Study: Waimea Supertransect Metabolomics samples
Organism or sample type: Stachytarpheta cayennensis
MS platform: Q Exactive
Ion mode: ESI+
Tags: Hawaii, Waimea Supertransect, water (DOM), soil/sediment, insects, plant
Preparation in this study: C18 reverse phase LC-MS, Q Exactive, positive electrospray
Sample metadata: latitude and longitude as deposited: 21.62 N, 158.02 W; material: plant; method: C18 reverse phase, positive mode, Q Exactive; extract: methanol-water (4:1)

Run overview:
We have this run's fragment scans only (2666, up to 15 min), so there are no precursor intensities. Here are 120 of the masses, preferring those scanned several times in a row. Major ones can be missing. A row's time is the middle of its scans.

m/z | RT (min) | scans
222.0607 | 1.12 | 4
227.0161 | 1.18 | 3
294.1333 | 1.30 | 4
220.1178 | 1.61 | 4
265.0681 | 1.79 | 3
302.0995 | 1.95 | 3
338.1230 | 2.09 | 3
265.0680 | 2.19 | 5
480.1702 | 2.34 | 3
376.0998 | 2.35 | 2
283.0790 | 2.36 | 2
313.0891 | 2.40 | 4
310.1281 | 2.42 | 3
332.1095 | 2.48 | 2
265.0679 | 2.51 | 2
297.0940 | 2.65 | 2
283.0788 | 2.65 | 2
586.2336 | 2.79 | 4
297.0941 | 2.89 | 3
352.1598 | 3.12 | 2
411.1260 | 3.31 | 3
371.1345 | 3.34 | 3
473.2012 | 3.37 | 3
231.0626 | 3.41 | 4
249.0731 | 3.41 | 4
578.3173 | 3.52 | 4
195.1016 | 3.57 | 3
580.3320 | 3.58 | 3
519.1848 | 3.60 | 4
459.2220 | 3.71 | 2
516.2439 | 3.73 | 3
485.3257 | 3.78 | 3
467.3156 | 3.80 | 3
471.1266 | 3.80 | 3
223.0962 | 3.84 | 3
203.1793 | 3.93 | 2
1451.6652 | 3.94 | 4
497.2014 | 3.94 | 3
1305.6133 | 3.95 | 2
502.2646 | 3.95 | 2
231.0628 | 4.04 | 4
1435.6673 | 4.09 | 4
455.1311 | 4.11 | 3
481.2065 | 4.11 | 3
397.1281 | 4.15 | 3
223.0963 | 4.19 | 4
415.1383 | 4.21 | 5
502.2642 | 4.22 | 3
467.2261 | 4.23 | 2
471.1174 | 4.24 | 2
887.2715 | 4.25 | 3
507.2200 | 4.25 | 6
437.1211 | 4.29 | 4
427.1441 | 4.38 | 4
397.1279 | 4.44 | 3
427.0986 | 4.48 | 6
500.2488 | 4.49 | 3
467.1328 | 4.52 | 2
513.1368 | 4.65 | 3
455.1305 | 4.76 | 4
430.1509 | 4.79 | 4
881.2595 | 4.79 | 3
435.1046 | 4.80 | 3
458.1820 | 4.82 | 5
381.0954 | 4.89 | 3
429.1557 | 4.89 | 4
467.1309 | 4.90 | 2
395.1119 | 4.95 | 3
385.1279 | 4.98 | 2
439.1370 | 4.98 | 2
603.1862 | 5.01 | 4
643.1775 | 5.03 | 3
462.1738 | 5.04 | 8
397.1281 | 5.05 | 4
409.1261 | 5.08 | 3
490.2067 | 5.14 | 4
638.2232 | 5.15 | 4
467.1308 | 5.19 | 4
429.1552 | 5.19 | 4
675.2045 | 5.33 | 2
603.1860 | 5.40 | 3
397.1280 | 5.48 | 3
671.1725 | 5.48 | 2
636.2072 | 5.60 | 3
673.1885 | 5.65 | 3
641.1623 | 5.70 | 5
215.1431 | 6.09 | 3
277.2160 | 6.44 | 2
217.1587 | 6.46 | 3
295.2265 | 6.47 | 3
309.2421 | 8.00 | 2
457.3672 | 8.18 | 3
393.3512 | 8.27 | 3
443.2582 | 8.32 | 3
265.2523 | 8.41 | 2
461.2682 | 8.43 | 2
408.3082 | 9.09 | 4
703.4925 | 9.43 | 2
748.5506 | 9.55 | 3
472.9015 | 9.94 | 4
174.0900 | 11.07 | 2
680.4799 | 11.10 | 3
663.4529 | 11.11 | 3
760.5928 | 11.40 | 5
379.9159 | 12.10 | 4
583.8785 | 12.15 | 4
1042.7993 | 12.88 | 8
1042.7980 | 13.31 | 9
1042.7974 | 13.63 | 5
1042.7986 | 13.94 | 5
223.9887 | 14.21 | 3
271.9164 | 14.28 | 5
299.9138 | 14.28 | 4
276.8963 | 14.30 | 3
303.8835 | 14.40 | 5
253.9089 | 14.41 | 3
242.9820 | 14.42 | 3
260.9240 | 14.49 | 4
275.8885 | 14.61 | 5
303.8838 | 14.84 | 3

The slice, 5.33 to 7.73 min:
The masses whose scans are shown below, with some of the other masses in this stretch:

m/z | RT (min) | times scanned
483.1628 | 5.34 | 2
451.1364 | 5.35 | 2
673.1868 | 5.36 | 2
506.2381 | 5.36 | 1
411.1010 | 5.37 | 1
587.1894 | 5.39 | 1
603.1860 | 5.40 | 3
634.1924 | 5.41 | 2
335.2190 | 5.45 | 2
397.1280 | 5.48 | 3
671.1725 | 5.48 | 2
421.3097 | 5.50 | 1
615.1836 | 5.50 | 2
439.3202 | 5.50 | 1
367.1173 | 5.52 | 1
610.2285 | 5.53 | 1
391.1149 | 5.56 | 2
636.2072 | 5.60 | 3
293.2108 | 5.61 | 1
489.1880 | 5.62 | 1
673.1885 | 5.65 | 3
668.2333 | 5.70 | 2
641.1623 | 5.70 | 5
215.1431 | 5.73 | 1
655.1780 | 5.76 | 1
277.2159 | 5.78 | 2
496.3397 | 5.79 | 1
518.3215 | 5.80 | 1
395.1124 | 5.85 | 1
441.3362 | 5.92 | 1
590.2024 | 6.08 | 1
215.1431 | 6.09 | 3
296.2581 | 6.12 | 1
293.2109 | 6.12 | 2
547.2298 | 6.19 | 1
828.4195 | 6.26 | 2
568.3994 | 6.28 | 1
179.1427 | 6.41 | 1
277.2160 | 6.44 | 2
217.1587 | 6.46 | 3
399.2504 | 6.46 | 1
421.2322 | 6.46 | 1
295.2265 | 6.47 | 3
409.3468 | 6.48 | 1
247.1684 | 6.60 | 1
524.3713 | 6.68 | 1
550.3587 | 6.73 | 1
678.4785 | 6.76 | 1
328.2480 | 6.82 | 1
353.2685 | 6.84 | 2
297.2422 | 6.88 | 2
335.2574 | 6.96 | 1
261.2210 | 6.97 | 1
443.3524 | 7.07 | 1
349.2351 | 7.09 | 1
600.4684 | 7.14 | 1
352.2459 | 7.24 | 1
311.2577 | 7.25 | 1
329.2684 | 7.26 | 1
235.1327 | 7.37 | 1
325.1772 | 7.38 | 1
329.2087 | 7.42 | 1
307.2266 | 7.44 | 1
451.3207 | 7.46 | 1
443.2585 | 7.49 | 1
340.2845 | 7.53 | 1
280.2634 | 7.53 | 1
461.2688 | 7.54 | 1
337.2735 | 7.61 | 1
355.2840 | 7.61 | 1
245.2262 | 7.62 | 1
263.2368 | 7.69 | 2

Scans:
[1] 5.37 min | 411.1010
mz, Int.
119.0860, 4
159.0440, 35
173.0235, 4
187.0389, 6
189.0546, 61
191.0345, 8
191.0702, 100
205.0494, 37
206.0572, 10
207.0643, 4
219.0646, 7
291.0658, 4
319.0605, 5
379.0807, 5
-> Candidate ion formulas, none certain: C21H19N2O5S+ 0.42. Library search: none.

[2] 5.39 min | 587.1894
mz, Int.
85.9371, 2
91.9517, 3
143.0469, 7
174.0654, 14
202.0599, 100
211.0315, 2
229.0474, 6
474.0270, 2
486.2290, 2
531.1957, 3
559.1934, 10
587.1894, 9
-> Candidate ion formulas, none certain: C31H32NaO10+ 0.09. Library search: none.

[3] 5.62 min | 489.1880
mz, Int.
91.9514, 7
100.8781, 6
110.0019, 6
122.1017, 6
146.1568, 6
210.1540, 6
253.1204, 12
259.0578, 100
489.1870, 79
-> Best ion formula, uncertain: C27H30NaO7+. A better scan would help confirm this. Estimated probability 0.77.
Peak formulas, by exact mass: 253.1204 C15H18NaO2+; 259.0578 C12H12NaO5+; 489.1870 C27H30NaO7+ precursor

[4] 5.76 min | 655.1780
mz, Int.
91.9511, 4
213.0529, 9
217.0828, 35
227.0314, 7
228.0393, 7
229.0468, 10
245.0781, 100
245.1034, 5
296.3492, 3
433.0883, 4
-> Best ion formula, uncertain: C34H32NaO12+. Another ion of the same compound would help confirm this. Estimated probability 0.88.
Peak formulas, by exact mass: 213.0529 C11H10NaO3+; 227.0314 C11H8NaO4+; 229.0468 C11H10NaO4+; 245.0781 C12H14NaO4+

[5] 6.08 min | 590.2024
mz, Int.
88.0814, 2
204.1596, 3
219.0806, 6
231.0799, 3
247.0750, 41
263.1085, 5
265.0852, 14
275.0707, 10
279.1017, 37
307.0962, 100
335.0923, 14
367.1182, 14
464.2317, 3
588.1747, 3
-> Best ion formula, uncertain: C32H32NO10+. Estimated probability 0.51.
Peak formulas, by exact mass: 219.0806 C16H11O+; 247.0750 C17H11O2+; 275.0707 C18H11O3+; 279.1017 C18H15O3+; 307.0962 C19H15O4+; 335.0923 C20H15O5+; 367.1182 C21H19O6+

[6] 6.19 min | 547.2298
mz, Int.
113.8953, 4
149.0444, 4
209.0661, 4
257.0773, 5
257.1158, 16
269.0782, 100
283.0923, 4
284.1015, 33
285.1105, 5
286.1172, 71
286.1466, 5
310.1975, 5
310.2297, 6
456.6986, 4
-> No formula scored well. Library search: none.

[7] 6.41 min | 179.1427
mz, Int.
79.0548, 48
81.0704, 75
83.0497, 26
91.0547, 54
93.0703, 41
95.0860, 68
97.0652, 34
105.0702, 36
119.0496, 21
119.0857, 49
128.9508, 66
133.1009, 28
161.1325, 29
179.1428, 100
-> The ion is C12H19O+. Estimated probability 1.00.
Peak formulas, by exact mass: 79.0548 C6H7+; 81.0704 C6H9+ (C6H10O lost); 83.0497 C5H7O+ (C7H12 lost); 91.0547 C7H7+ (C5H12O lost); 93.0703 C7H9+ (C5H10O lost); 95.0860 C7H11+ (C5H8O lost); 97.0652 C6H9O+ (C6H10 lost); 105.0702 C8H9+ (C4H10O lost); 119.0857 C9H11+ (C3H8O lost); 133.1009 C10H13+ (C2H6O lost); 161.1325 C12H17+ (H2O lost); 179.1428 C12H19O+ precursor

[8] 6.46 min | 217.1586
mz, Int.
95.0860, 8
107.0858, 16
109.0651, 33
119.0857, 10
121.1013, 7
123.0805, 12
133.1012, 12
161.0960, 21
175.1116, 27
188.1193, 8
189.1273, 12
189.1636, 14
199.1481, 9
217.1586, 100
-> The ion is C15H21O+. Estimated probability 1.00.
Peak formulas, by exact mass: 95.0860 C7H11+; 107.0858 C8H11+; 109.0651 C7H9O+; 119.0857 C9H11+ (C6H10O lost); 121.1013 C9H13+ (C6H8O lost); 123.0805 C8H11O+ (C7H10 lost); 133.1012 C10H13+ (C5H8O lost); 161.0960 C11H13O+ (C4H8 lost); 175.1116 C12H15O+ (C3H6 lost); 188.1193 C13H16O+•; 189.1273 C13H17O+ (C2H4 lost); 189.1636 C14H21+ (CO lost); 199.1481 C15H19+ (H2O lost); 217.1586 C15H21O+ precursor

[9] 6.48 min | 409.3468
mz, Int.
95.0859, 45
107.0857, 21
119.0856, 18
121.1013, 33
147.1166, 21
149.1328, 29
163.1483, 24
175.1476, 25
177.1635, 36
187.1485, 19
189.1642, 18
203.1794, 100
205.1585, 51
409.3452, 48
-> The ion is C29H45O+. Estimated probability 0.99. Class: Prenol lipids.
Peak formulas, by exact mass: 95.0859 C7H11+; 107.0857 C8H11+; 119.0856 C9H11+; 121.1013 C9H13+; 147.1166 C11H15+; 149.1328 C11H17+; 163.1483 C12H19+; 175.1476 C13H19+; 177.1635 C13H21+; 187.1485 C14H19+; 189.1642 C14H21+; 203.1794 C15H23+; 205.1585 C14H21O+; 409.3452 C29H45O+ precursor

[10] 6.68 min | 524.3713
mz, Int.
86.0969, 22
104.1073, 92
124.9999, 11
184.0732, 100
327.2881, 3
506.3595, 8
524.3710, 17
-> Level 3: LPC 18:0 | C26H54NO7P | [M+H]+. The spectrum gives chain length, not branching or attachment site.
Peak formulas, by exact mass: 86.0969 C5H12N+; 104.1073 C5H14NO+; 124.9999 C2H6O4P+; 184.0732 C5H15NO4P+; 506.3595 C26H53NO6P+ (H2O lost); 524.3710 C26H55NO7P+ precursor

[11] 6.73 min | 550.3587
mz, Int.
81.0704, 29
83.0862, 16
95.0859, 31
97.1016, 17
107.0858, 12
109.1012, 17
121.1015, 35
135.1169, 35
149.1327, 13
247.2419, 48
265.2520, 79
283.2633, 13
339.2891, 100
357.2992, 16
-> Likely formula C27H48O10 ([M+NH4]+, ion C27H52NO10+). Estimated probability 0.99.
Chance of each structure for C27H48O10 [M+NH4]+: CCCCCCCCC=CCCCCCCCC(=O)OCC(O)COC1OC(C(=O)O)C(O)C(O)C1O (in silico): 0.06; CCCCCCCCC=CCCCCCCCC(=O)OCC(CO)OC1OC(C(=O)O)C(O)C(O)C1O (in silico): 0.06; none of these: 0.88
Peak formulas, by exact mass: 81.0704 C6H9+; 83.0862 C6H11+; 95.0859 C7H11+; 97.1016 C7H13+; 107.0858 C8H11+; 109.1012 C8H13+; 121.1015 C9H13+; 135.1169 C10H15+; 149.1327 C11H17+; 247.2419 C18H31+; 265.2520 C18H33O+; 283.2633 C18H35O2+; 339.2891 C21H39O3+; 357.2992 C21H41O4+

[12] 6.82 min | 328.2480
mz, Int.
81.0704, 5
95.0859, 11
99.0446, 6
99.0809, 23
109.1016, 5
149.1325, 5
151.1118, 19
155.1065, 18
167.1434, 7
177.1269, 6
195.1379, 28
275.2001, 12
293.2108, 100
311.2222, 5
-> The ion is C18H34NO4+. Estimated probability 1.00.
Peak formulas, by exact mass: 81.0704 C6H9+; 95.0859 C7H11+; 99.0446 C5H7O2+; 99.0809 C6H11O+; 109.1016 C8H13+; 149.1325 C11H17+; 151.1118 C10H15O+; 155.1065 C9H15O2+; 167.1434 C11H19O+; 177.1269 C12H17O+; 195.1379 C12H19O2+; 275.2001 C18H27O2+ (2 H2O + NH3 lost); 293.2108 C18H29O3+ (H2O + NH3 lost); 311.2222 C18H31O4+ (NH3 lost)

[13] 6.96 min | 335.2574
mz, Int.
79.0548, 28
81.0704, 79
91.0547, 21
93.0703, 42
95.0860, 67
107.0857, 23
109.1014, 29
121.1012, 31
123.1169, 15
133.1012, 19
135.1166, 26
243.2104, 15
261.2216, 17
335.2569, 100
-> The ion is C21H35O3+. Estimated probability 1.00.
Peak formulas, by exact mass: 79.0548 C6H7+; 81.0704 C6H9+; 91.0547 C7H7+; 93.0703 C7H9+; 95.0860 C7H11+; 107.0857 C8H11+; 109.1014 C8H13+; 121.1012 C9H13+; 123.1169 C9H15+; 133.1012 C10H13+; 135.1166 C10H15+; 243.2104 C18H27+ (C3H8O3 lost); 261.2216 C18H29O+ (C3H6O2 lost); 335.2569 C21H35O3+ precursor

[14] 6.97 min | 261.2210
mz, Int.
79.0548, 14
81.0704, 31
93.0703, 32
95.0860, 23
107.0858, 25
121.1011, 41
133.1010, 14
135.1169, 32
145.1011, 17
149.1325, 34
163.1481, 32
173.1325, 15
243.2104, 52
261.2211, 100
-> The ion is C18H29O+. Estimated probability 1.00.
Peak formulas, by exact mass: 79.0548 C6H7+; 81.0704 C6H9+; 93.0703 C7H9+; 95.0860 C7H11+; 107.0858 C8H11+; 121.1011 C9H13+; 133.1010 C10H13+; 135.1169 C10H15+; 145.1011 C11H13+; 149.1325 C11H17+; 163.1481 C12H19+ (C6H10O lost); 173.1325 C13H17+ (C5H12O lost); 243.2104 C18H27+ (H2O lost); 261.2211 C18H29O+ precursor

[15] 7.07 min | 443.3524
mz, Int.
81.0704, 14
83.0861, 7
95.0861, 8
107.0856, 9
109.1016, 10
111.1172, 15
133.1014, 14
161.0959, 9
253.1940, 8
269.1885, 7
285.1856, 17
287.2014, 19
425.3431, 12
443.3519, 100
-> The ion is C29H47O3+. Estimated probability 0.96.
Peak formulas, by exact mass: 81.0704 C6H9+; 83.0861 C6H11+; 95.0861 C7H11+; 107.0856 C8H11+; 109.1016 C8H13+; 111.1172 C8H15+; 133.1014 C10H13+; 161.0959 C11H13O+; 285.1856 C19H25O2+; 287.2014 C19H27O2+; 425.3431 C29H45O2+ (H2O lost); 443.3519 C29H47O3+ precursor

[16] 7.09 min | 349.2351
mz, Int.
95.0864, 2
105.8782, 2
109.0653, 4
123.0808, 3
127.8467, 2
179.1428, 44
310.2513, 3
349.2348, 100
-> Likely formula C19H34O4 ([M+Na]+, ion C19H34NaO4+). Another ion of the same compound would help confirm this. Estimated probability 0.74.
Peak formulas, by exact mass: 95.0864 C7H11+; 109.0653 C7H9O+; 123.0808 C8H11O+; 179.1428 C12H19O+; 349.2348 C19H34NaO4+ precursor

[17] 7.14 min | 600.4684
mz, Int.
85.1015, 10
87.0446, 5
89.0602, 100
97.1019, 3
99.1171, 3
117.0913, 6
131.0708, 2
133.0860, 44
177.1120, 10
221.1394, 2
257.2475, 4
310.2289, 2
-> Formula C30H62O10, ion [M+NH4]+. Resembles Polidocanol (CCCCCCCCCCCCOCCOCCOCCOCCOCCOCCOCCOCCOCCO) but not peak for peak; possibly an isomer. Chain isomers are possible. Belongs to Organic oxygen compounds > Organooxygen compounds.
Peak formulas, by exact mass: 85.1015 C6H13+; 89.0602 C4H9O2+; 117.0913 C6H13O2+; 133.0860 C6H13O3+; 177.1120 C8H17O4+; 257.2475 C16H33O2+

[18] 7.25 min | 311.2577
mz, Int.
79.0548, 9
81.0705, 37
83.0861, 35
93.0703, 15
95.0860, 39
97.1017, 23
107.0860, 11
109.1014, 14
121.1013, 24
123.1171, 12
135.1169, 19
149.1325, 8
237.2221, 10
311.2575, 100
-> The ion is C19H35O3+. Estimated probability 1.00. Class: Glycerolipids.
Peak formulas, by exact mass: 79.0548 C6H7+; 81.0705 C6H9+; 83.0861 C6H11+; 93.0703 C7H9+; 95.0860 C7H11+; 97.1017 C7H13+; 107.0860 C8H11+; 109.1014 C8H13+; 121.1013 C9H13+; 123.1171 C9H15+; 135.1169 C10H15+; 149.1325 C11H17+; 237.2221 C16H29O+ (C3H6O2 lost); 311.2575 C19H35O3+ precursor

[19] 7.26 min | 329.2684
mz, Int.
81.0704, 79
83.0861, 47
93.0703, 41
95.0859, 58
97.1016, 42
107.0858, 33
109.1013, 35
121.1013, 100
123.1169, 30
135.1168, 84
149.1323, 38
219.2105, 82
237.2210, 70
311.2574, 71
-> Likely formula C19H36O4 ([M+H]+, ion C19H37O4+). Estimated probability 0.99. Class: Glycerolipids.
Peak formulas, by exact mass: 81.0704 C6H9+; 83.0861 C6H11+; 93.0703 C7H9+; 95.0859 C7H11+; 97.1016 C7H13+; 107.0858 C8H11+; 109.1013 C8H13+; 121.1013 C9H13+; 123.1169 C9H15+; 135.1168 C10H15+; 149.1323 C11H17+; 219.2105 C16H27+; 237.2210 C16H29O+ (C3H8O3 lost); 311.2574 C19H35O3+ (H2O lost)

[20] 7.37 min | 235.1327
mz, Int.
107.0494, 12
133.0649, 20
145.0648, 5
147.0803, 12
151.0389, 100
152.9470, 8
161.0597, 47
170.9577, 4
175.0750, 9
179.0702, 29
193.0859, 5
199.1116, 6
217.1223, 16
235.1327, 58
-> The ion is C14H19O3+. Estimated probability 1.00.
Peak formulas, by exact mass: 107.0494 C7H7O+; 133.0649 C9H9O+; 145.0648 C10H9O+ (C4H10O2 lost); 147.0803 C10H11O+ (C4H8O2 lost); 151.0389 C8H7O3+ (C6H12 lost); 161.0597 C10H9O2+ (C4H10O lost); 175.0750 C11H11O2+ (C3H8O lost); 179.0702 C10H11O3+ (C4H8 lost); 193.0859 C11H13O3+ (C3H6 lost); 199.1116 C14H15O+ (2 H2O lost); 217.1223 C14H17O2+ (H2O lost); 235.1327 C14H19O3+ precursor

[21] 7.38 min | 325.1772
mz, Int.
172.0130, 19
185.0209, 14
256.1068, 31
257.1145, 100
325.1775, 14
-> Best ion formula, uncertain: C19H26NaO3+. Another ion of the same compound would help confirm this. Estimated probability 0.60.
Peak formulas, by exact mass: 172.0130 C8H5NaO3+•; 185.0209 C9H6NaO3+; 256.1068 C14H17NaO3+•; 257.1145 C14H18NaO3+ (C5H8 lost); 325.1775 C19H26NaO3+ precursor

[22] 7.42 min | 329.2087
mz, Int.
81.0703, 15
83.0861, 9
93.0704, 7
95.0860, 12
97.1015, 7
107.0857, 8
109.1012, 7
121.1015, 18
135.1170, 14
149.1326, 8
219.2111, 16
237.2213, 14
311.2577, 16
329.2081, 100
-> The ion is C19H30NaO3+. Another ion of the same compound would help confirm this. Estimated probability 0.97.
Peak formulas, by exact mass: 81.0703 C6H9+; 83.0861 C6H11+; 93.0704 C7H9+; 95.0860 C7H11+; 97.1015 C7H13+; 107.0857 C8H11+; 109.1012 C8H13+; 121.1015 C9H13+; 135.1170 C10H15+; 149.1326 C11H17+; 219.2111 C16H27+; 237.2213 C16H29O+ (C3HNaO2 lost); 329.2081 C19H30NaO3+ precursor

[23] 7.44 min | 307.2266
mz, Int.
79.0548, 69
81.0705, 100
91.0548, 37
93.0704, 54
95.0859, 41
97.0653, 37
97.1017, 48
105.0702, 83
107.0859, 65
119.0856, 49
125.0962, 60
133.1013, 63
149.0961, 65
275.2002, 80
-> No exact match. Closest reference: FA 18:2;O3 ([M+H-2H2O]+ 293.2111), shifted by +14.0157 (+CH2). Ion formula C19H31O3+. Likely change: one more CH2 (methylated form or homolog). Treat the relationship as a lead only.
Peak formulas, by exact mass: 79.0548 C6H7+; 81.0705 C6H9+; 91.0548 C7H7+; 93.0704 C7H9+; 95.0859 C7H11+; 97.0653 C6H9O+; 97.1017 C7H13+; 105.0702 C8H9+; 107.0859 C8H11+; 119.0856 C9H11+; 125.0962 C8H13O+; 133.1013 C10H13+; 149.0961 C10H13O+; 275.2002 C18H27O2+ (CH4O lost)

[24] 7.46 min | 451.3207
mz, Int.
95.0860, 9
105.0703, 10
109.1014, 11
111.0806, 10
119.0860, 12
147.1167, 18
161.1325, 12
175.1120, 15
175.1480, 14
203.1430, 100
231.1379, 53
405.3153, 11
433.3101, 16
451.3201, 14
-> The ion is C30H43O3+. Estimated probability 0.98.
Peak formulas, by exact mass: 95.0860 C7H11+; 105.0703 C8H9+; 109.1014 C8H13+; 111.0806 C7H11O+; 119.0860 C9H11+; 147.1167 C11H15+; 161.1325 C12H17+; 175.1120 C12H15O+; 175.1480 C13H19+; 203.1430 C14H19O+; 231.1379 C15H19O2+; 405.3153 C29H41O+ (CH2O2 lost); 433.3101 C30H41O2+ (H2O lost); 451.3201 C30H43O3+ precursor

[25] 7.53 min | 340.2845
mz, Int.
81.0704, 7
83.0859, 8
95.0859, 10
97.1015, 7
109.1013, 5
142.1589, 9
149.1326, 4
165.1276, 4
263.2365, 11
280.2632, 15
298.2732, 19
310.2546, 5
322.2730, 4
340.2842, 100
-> The ion is C20H38NO3+. Estimated probability 1.00.
Peak formulas, by exact mass: 81.0704 C6H9+; 83.0859 C6H11+; 95.0859 C7H11+; 97.1015 C7H13+; 109.1013 C8H13+; 142.1589 C9H20N+; 149.1326 C11H17+; 165.1276 C11H17O+; 263.2365 C18H31O+ (C2H7NO2 lost); 280.2632 C18H34NO+ (C2H4O2 lost); 340.2842 C20H38NO3+ precursor

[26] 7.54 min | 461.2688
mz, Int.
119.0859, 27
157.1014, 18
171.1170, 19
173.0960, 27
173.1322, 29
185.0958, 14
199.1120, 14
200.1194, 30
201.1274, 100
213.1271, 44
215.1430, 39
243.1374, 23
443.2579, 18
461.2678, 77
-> Best ion formula, uncertain: C30H37O4+. Estimated probability 0.89.
Peak formulas, by exact mass: 119.0859 C9H11+; 157.1014 C12H13+; 171.1170 C13H15+; 173.0960 C12H13O+; 173.1322 C13H17+; 185.0958 C13H13O+; 199.1120 C14H15O+; 200.1194 C14H16O+•; 201.1274 C14H17O+; 213.1271 C15H17O+; 215.1430 C15H19O+; 243.1374 C16H19O2+; 443.2579 C30H35O3+ (H2O lost); 461.2678 C30H37O4+ precursor

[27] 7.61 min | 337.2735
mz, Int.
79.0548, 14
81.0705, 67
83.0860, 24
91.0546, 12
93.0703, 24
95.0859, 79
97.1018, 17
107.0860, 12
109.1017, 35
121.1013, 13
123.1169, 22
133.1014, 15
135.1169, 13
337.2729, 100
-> The ion is C21H37O3+. Estimated probability 1.00.
Peak formulas, by exact mass: 79.0548 C6H7+; 81.0705 C6H9+; 83.0860 C6H11+; 91.0546 C7H7+; 93.0703 C7H9+; 95.0859 C7H11+; 97.1018 C7H13+; 107.0860 C8H11+; 109.1017 C8H13+; 121.1013 C9H13+; 123.1169 C9H15+; 133.1014 C10H13+; 135.1169 C10H15+; 337.2729 C21H37O3+ precursor

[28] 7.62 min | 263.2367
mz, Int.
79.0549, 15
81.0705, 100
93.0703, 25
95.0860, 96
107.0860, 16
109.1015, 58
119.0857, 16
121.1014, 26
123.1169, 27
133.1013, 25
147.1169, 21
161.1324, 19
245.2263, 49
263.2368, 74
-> The ion is C18H31O+. Estimated probability 1.00. Class: Fatty Acyls.
Peak formulas, by exact mass: 79.0549 C6H7+; 81.0705 C6H9+; 93.0703 C7H9+; 95.0860 C7H11+; 107.0860 C8H11+; 109.1015 C8H13+; 119.0857 C9H11+; 121.1014 C9H13+; 123.1169 C9H15+; 133.1013 C10H13+; 147.1169 C11H15+; 161.1324 C12H17+; 245.2263 C18H29+ (H2O lost); 263.2368 C18H31O+ precursor

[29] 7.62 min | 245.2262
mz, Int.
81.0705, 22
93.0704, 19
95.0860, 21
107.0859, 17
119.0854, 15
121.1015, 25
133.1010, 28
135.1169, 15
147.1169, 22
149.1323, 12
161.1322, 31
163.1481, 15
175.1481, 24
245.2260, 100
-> The ion is C18H29+. Estimated probability 1.00.
Peak formulas, by exact mass: 81.0705 C6H9+; 93.0704 C7H9+; 95.0860 C7H11+; 107.0859 C8H11+; 119.0854 C9H11+; 121.1015 C9H13+; 133.1010 C10H13+; 135.1169 C10H15+; 147.1169 C11H15+ (C7H14 lost); 149.1323 C11H17+ (C7H12 lost); 161.1322 C12H17+ (C6H12 lost); 163.1481 C12H19+ (C6H10 lost); 175.1481 C13H19+ (C5H10 lost); 245.2260 C18H29+ precursor

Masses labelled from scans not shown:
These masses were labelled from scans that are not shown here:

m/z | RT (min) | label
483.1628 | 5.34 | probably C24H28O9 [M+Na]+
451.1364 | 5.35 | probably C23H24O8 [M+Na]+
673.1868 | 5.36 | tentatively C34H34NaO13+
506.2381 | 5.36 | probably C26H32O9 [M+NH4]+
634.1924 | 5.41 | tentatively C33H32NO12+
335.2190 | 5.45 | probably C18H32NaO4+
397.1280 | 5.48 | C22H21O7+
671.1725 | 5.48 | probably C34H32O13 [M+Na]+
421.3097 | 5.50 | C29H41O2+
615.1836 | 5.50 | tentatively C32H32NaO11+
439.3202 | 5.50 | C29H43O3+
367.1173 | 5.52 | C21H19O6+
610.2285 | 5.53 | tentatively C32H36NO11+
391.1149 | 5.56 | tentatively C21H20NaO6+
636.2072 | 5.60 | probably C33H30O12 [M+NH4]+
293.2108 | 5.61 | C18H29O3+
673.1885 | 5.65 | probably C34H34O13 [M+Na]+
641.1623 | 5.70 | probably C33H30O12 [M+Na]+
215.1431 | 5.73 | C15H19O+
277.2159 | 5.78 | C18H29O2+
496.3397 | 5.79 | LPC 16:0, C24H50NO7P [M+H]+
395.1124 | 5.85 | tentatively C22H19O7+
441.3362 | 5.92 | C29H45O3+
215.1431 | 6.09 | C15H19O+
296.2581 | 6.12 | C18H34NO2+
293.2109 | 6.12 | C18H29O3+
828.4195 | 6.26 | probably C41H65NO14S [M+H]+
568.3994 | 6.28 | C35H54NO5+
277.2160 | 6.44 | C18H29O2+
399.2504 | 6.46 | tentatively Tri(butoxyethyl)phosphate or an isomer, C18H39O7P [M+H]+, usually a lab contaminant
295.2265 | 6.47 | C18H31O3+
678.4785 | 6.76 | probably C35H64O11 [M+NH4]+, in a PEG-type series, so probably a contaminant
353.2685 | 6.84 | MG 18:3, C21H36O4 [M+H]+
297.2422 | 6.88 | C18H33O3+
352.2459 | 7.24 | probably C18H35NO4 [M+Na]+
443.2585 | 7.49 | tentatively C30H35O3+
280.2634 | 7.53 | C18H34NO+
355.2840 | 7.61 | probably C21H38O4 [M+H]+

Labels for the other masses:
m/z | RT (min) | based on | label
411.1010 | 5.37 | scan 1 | unknown
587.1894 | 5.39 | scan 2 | unknown
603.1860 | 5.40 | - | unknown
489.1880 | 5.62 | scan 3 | tentatively C27H30NaO7+
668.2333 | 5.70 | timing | probably [M+NH4]+ of the molecule that gives 673.1885 (C34H34O13)
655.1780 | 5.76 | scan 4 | tentatively C34H32NaO12+
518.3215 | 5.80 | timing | probably [M+Na]+ of the molecule that gives 496.3397 (LPC 16:0)
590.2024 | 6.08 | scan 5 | tentatively C32H32NO10+
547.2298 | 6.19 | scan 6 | unknown
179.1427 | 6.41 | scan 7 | C12H19O+
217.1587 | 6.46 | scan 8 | C15H21O+
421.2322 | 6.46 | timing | probably [M+Na]+ of the molecule that gives 399.2504 (tentatively Tri(butoxyethyl)phosphate or an isomer), usually a lab contaminant
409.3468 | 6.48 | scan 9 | C29H45O+
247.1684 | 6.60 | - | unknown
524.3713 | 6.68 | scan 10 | LPC 18:0, C26H54NO7P [M+H]+
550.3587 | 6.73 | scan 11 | probably C27H48O10 [M+NH4]+
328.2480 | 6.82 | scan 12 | C18H34NO4+
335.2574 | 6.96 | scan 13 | C21H35O3+
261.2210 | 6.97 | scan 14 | C18H29O+
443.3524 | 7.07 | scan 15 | C29H47O3+
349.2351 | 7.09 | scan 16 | probably C19H34O4 [M+Na]+
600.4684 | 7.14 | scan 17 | tentatively Polidocanol or an isomer, C30H62O10 [M+NH4]+, usually a lab contaminant
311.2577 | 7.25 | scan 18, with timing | probably [M+H-H2O]+ of the molecule that gives 329.2684 (C19H36O4)
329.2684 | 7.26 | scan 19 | probably C19H36O4 [M+H]+
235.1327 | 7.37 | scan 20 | C14H19O3+
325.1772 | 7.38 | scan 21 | tentatively C19H26NaO3+
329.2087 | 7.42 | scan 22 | probably C19H30NaO3+
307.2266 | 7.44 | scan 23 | C19H31O3+
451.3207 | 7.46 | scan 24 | C30H43O3+
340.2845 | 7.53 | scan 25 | C20H38NO3+
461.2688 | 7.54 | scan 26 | tentatively C30H37O4+
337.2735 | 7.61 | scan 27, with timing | probably [M+H-H2O]+ of the molecule that gives 355.2840 (C21H38O4)
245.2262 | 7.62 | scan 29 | C18H29+
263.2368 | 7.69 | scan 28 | C18H31O+

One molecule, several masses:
- At 5.65 min, 2 masses probably come from one molecule, C34H34O13: 673.1885 [M+Na]+ and 668.2333 [M+NH4]+.
- At 5.79 min, 2 masses probably come from one molecule, LPC 16:0 (C24H50NO7P): 496.3397 [M+H]+ and 518.3215 [M+Na]+.
- At 6.46 min, 2 masses probably come from one molecule, tentatively Tri(butoxyethyl)phosphate or an isomer (C18H39O7P), usually a lab contaminant: 399.2504 [M+H]+ and 421.2322 [M+Na]+.
- At 7.26 min, 2 masses probably come from one molecule, C19H36O4: 329.2684 [M+H]+ and 311.2577 [M+H-H2O]+.
- At 7.61 min, 2 masses probably come from one molecule, C21H38O4: 355.2840 [M+H]+ and 337.2735 [M+H-H2O]+.